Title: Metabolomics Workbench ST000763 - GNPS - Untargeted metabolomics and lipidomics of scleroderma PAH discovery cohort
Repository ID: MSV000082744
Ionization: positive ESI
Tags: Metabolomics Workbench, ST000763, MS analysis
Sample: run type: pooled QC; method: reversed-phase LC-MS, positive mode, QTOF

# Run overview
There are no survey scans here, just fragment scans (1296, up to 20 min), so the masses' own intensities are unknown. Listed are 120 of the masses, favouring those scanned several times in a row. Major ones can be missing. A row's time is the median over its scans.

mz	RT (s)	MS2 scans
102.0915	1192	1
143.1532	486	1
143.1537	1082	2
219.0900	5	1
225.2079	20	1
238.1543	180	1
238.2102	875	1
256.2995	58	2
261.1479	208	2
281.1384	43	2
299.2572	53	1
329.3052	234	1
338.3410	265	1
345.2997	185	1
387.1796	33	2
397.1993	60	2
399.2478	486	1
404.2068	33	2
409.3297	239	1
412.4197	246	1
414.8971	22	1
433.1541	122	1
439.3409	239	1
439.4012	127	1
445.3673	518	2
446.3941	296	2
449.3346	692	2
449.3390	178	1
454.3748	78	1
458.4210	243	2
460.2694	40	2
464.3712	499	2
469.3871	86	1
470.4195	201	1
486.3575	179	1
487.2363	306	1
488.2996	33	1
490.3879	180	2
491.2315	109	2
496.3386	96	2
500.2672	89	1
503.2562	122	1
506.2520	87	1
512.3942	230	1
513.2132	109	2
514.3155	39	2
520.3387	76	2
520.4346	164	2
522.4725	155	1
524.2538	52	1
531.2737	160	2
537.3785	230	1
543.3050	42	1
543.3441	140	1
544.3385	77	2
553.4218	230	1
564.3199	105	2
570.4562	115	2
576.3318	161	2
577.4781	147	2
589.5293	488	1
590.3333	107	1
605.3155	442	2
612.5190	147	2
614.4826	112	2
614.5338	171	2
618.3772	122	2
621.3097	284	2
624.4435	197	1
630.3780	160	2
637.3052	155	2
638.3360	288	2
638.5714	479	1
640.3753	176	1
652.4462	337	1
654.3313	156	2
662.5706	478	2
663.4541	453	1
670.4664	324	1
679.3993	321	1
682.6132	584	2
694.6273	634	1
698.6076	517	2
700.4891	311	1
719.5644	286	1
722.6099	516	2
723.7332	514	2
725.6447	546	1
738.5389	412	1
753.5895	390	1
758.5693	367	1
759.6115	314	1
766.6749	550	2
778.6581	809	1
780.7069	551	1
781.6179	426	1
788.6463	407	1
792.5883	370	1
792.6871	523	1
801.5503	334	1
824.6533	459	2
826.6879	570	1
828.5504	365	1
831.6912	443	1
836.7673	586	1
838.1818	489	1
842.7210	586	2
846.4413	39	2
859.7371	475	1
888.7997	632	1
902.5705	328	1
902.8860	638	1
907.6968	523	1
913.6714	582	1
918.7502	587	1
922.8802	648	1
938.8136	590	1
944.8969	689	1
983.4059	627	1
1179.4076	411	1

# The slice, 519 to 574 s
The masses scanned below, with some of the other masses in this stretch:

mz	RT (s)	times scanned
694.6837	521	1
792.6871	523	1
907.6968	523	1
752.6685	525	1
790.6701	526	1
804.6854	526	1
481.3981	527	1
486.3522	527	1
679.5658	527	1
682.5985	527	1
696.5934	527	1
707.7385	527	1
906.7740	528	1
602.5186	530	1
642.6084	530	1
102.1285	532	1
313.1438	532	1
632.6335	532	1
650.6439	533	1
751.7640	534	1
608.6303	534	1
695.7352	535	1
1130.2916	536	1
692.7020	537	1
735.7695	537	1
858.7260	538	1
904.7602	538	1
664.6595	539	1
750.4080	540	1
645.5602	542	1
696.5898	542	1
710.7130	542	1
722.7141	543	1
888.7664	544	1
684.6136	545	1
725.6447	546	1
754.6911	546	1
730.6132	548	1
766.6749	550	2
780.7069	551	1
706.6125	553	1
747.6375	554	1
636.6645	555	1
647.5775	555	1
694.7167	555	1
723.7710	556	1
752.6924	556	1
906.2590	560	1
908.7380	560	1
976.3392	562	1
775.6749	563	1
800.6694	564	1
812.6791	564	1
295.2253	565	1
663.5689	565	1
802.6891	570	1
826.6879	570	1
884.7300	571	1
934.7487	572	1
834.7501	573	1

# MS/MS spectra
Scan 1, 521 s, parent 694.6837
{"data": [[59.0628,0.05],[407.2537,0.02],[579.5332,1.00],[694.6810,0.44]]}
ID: Likely inorganic or metal-containing ion. Confidence 0.80.

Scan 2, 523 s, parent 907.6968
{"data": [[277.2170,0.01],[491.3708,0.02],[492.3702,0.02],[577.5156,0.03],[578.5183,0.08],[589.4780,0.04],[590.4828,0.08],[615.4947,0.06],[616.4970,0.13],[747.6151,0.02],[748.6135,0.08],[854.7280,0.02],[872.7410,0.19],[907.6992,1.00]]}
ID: Ion formula C55H96NaO8+; adduct and structure open. This ion alone may not settle the call.

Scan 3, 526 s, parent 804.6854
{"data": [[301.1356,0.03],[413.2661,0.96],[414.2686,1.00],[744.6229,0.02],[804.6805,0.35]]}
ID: Ion formula probably C46H95NO7P+. This scan alone may not settle the call.

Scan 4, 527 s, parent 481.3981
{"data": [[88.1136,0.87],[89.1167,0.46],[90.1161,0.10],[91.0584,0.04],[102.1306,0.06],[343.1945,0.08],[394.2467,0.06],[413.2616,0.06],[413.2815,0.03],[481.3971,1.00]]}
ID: Ion formula probably C28H53N2O4+. This ion alone may not settle the call.

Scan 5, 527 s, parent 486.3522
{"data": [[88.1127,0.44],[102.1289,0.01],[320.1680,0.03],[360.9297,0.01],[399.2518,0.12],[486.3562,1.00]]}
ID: Ion formula probably C28H49NNaO4+. This ion alone may not settle the call. Confidence 0.59.
Annotated peaks:
  88.1127: C5H14N+
  399.2518: C23H36NaO4+ loss of C5H13N
  486.3562: C28H49NNaO4+ (precursor)

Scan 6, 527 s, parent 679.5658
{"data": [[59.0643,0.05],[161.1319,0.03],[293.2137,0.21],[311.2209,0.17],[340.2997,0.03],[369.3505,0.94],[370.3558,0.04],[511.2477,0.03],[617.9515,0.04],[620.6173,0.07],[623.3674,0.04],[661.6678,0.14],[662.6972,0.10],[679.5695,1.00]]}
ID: Ion formula probably C45H75O4+. Confidence 0.72. Class: Steroids and steroid derivatives. This scan alone may not settle the call.
Annotated peaks:
  311.2209: C18H31O4+
  369.3505: C27H45+
  679.5695: C45H75O4+ (precursor)

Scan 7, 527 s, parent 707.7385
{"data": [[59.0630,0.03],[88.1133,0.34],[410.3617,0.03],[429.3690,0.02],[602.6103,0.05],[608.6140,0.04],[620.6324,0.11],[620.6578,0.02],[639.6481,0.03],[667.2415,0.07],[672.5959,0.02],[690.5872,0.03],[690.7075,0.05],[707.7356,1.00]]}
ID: By mass alone: 88.1133 C5H14N+. Tentative formulas, best first: C46H95N2O2+ 0.11. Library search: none.

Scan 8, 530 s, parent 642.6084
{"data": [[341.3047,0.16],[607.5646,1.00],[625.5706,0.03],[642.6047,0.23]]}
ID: Ion formula probably C39H80NO5+.
Annotated peaks:
  341.3047: C21H41O3+
  607.5646: C39H75O4+ loss of H2O + NH3
  642.6047: C39H80NO5+ (precursor)

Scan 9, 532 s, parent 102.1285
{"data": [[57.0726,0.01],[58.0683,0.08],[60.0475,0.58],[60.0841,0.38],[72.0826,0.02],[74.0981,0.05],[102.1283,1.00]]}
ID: Ion formula probably C6H16N+.

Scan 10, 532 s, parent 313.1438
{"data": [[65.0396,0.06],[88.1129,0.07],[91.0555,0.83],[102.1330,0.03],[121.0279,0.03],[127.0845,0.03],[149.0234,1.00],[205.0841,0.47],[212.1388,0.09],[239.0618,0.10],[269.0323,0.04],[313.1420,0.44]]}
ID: Ion formula probably C19H21O4+. This scan alone may not settle the call.

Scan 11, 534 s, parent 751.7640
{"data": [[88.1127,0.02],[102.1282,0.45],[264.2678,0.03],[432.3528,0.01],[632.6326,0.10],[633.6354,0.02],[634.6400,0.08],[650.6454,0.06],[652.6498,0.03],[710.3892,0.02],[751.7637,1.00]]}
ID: By mass alone: 102.1282 C6H16N+, 88.1127 C5H14N+. Tentative formulas, best first: C48H99N2O3+ 0.29. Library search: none.

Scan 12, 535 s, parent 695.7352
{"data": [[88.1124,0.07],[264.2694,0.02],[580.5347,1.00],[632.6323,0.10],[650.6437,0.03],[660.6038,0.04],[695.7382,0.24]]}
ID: Likely inorganic or metal-containing ion. Confidence 0.80.

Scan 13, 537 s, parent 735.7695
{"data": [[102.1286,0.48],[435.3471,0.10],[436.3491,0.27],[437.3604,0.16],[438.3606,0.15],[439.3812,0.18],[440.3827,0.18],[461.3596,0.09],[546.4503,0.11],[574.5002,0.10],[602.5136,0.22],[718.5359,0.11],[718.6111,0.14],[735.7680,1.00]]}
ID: By mass alone: 102.1286 C6H16N+. No formula scored well. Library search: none.

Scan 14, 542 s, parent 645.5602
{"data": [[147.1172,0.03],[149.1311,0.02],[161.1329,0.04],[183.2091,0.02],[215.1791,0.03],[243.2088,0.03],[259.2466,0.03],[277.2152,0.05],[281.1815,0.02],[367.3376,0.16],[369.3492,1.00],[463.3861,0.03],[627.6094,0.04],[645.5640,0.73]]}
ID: Tentatively the lipid CE 18:4 (C45H72O2, [M+H]+). Confidence 0.59.
Annotated peaks:
  277.2152: C18H29O2+
  367.3376: C27H43+
  369.3492: C27H45+
  645.5640: C45H73O2+ (precursor)

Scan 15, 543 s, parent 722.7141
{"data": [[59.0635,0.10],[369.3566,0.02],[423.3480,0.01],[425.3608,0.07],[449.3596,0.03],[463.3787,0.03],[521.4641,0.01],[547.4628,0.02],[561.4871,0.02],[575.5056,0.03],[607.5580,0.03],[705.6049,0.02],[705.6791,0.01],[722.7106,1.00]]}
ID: No formula scored well. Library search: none.

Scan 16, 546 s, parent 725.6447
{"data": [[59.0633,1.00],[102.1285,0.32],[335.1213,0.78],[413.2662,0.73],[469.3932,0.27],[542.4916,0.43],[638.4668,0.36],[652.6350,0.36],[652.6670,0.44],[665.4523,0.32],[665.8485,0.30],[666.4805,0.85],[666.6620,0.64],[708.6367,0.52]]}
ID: Ion formula probably C43H85N2O6+. This ion alone may not settle the call.

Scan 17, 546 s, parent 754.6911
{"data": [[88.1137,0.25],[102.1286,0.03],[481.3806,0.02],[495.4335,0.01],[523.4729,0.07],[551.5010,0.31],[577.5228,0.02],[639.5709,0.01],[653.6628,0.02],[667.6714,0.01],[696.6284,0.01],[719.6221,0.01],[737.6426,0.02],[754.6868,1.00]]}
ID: Ion formula probably C46H92NO6+.
Annotated peaks:
  523.4729: C33H63O4+
  551.5010: C35H67O4+
  754.6868: C46H92NO6+ (precursor)

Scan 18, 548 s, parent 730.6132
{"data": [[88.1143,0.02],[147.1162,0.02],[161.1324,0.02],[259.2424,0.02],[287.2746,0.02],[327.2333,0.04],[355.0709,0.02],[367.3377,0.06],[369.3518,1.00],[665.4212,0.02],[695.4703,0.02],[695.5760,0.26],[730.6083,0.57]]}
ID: Probably CE 22:6;O, C49H76O3, as [M+NH4]+. Confidence 0.84.
Annotated peaks:
  327.2333: C22H31O2+
  367.3377: C27H43+
  369.3518: C27H45+
  695.5760: C49H75O2+ loss of H2O + NH3
  730.6083: C49H80NO3+ (precursor)

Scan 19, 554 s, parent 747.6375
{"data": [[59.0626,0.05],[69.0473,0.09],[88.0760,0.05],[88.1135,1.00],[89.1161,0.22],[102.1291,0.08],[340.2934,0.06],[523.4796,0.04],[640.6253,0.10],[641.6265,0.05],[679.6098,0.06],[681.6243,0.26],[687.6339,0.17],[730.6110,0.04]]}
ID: Ion formula C49H83N2O3+; adduct and structure open. This ion alone may not settle the call.

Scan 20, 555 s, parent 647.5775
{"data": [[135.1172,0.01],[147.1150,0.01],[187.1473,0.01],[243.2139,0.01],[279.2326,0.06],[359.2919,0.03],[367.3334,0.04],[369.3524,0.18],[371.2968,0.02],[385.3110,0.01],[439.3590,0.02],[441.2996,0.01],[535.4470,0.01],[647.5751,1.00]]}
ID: Tentatively the lipid CE 18:3 (C45H74O2, [M+H]+). Confidence 0.52.
Annotated peaks:
  279.2326: C18H31O2+
  369.3524: C27H45+
  371.2968: C25H39O2+
  385.3110: C26H41O2+
  439.3590: C30H47O2+
  647.5751: C45H75O2+ (precursor)

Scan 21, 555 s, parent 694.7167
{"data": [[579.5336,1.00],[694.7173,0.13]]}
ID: Likely inorganic or metal-containing ion. Confidence 0.80.

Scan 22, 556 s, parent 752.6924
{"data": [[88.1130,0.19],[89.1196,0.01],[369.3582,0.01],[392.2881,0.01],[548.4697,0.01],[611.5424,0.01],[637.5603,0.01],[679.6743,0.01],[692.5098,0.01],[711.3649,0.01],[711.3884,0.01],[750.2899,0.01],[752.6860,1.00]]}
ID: Tentative formulas, best first: C50H90NO3+ 0.59. Under C50H90NO3+: fragment formulas: 637.5603 C43H73O3+, 611.5424 C41H71O3+. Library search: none.

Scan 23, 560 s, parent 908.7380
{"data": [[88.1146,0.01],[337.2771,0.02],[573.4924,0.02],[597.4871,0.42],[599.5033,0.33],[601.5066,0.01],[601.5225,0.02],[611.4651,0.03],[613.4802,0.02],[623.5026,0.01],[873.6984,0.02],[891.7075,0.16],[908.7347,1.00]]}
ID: Ion C57H98NO7+, likely [M+NH4]+ of C57H94O7; structure open. Confidence 0.97.
Annotated peaks:
  597.4871: C39H65O4+
  599.5033: C39H67O4+
  611.4651: C39H63O5+
  613.4802: C39H65O5+
  873.6984: C57H93O6+ loss of H2O + NH3
  891.7075: C57H95O7+ loss of NH3
  908.7347: C57H98NO7+ (precursor)

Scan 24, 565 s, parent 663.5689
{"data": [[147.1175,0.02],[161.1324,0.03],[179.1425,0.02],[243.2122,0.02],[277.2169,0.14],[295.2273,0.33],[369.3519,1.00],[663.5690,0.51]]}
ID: Ion C45H75O3+, likely [M+H]+ of C45H74O3; structure open. Confidence 1.00.
Possible structures for C45H74O3 [M+H]+ (probability):
  CCCCCc1oc(CCCCCCC(=O)OC2CCC3(C)C(=CCC4C3CCC3(C)C(C(C)CCCC(C)C)CCC43)C2)c(C)c1C 14%
  not listed 86%
Annotated peaks:
  277.2169: C18H29O2+
  295.2273: C18H31O3+
  369.3519: C27H45+
  663.5690: C45H75O3+ (precursor)

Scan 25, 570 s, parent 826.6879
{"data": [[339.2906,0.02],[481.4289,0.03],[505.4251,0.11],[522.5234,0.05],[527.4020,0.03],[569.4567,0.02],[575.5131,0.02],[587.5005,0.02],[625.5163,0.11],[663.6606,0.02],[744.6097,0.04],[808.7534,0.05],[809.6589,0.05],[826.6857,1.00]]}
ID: Ion formula probably C52H92NO6+. This scan alone may not settle the call. Confidence 0.83.
Annotated peaks:
  339.2906: C21H39O3+
  505.4251: C32H57O4+
  522.5234: C34H68NO2+
  569.4567: C37H61O4+
  587.5005: C38H67O4+
  625.5163: C41H69O4+
  663.6606: C44H87O3+
  744.6097: C46H82NO6+ loss of C6H10
  826.6857: C52H92NO6+ (precursor)

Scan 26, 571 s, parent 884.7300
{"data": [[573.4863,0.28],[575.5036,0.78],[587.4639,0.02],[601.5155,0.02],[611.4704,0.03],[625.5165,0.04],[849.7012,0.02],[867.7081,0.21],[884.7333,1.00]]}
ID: Ion formula probably C55H98NO7+.
Annotated peaks:
  573.4863: C37H65O4+
  575.5036: C37H67O4+
  611.4704: C39H63O5+
  625.5165: C41H69O4+
  867.7081: C55H95O7+ loss of NH3
  884.7333: C55H98NO7+ (precursor)

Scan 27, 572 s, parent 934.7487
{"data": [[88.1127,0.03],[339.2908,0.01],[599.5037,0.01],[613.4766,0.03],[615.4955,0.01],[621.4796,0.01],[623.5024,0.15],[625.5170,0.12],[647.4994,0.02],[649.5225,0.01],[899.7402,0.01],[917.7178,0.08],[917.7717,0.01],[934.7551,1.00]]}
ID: Ion C59H100NO7+, likely [M+NH4]+ of C59H96O7; structure open. Confidence 0.88.
Annotated peaks:
  339.2908: C21H39O3+
  599.5037: C39H67O4+
  615.4955: C39H67O5+
  623.5024: C41H67O4+
  625.5170: C41H69O4+
  647.4994: C43H67O4+
  649.5225: C43H69O4+
  917.7178: C59H97O7+ loss of NH3
  934.7551: C59H100NO7+ (precursor)

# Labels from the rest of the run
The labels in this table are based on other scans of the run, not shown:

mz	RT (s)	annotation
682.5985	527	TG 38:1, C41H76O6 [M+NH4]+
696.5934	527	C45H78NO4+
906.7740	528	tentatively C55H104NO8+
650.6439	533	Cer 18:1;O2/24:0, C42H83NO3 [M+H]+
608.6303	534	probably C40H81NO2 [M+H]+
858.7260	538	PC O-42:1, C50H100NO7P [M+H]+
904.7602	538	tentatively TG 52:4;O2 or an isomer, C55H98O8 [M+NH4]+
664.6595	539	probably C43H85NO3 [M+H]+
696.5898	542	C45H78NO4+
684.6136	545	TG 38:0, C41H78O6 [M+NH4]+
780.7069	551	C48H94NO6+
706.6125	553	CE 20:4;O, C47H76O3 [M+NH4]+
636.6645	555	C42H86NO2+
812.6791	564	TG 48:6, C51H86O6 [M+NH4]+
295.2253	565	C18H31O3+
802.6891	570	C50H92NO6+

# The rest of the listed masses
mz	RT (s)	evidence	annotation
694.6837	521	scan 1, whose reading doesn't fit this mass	not assigned
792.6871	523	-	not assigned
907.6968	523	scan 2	probably C55H96NaO8+
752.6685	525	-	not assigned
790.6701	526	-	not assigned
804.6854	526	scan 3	tentatively C46H95NO7P+
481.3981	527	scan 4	tentatively C28H53N2O4+
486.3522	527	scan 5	tentatively C28H49NNaO4+
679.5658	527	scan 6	tentatively C45H75O4+
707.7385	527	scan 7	not assigned
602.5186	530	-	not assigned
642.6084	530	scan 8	tentatively C39H80NO5+
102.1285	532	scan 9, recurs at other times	tentatively C6H16N+ (perhaps background, or a peak's tail)
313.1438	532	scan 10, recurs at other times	tentatively C19H21O4+ (perhaps background, or a peak's tail)
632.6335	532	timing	probably [M+H-H2O]+ of the molecule that gives 650.6439 (Cer 18:1;O2/24:0)
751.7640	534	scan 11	not assigned
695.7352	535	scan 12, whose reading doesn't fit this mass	not assigned
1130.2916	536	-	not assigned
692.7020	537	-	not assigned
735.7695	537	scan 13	not assigned
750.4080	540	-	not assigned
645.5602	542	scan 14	tentatively CE 18:4, C45H72O2 [M+H]+
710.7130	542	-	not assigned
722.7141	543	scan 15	not assigned
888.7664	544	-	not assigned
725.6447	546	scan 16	tentatively C43H85N2O6+
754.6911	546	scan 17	tentatively C46H92NO6+
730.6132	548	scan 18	likely CE 22:6;O, C49H76O3 [M+NH4]+
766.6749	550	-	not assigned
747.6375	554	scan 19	probably C49H83N2O3+
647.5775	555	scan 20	tentatively CE 18:3, C45H74O2 [M+H]+
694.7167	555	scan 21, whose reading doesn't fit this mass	not assigned
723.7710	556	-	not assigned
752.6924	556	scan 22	not assigned
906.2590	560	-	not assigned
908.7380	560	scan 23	probably C57H94O7 [M+NH4]+
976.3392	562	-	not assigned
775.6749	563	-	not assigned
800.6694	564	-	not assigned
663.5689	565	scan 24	probably C45H74O3 [M+H]+
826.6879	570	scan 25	tentatively C52H92NO6+
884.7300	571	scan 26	tentatively C55H98NO7+
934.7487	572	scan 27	probably C59H96O7 [M+NH4]+
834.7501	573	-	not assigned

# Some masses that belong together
- At 533 s, 2 masses probably come from one molecule, Cer 18:1;O2/24:0 (C42H83NO3): 650.6439 [M+H]+ and 632.6335 [M+H-H2O]+.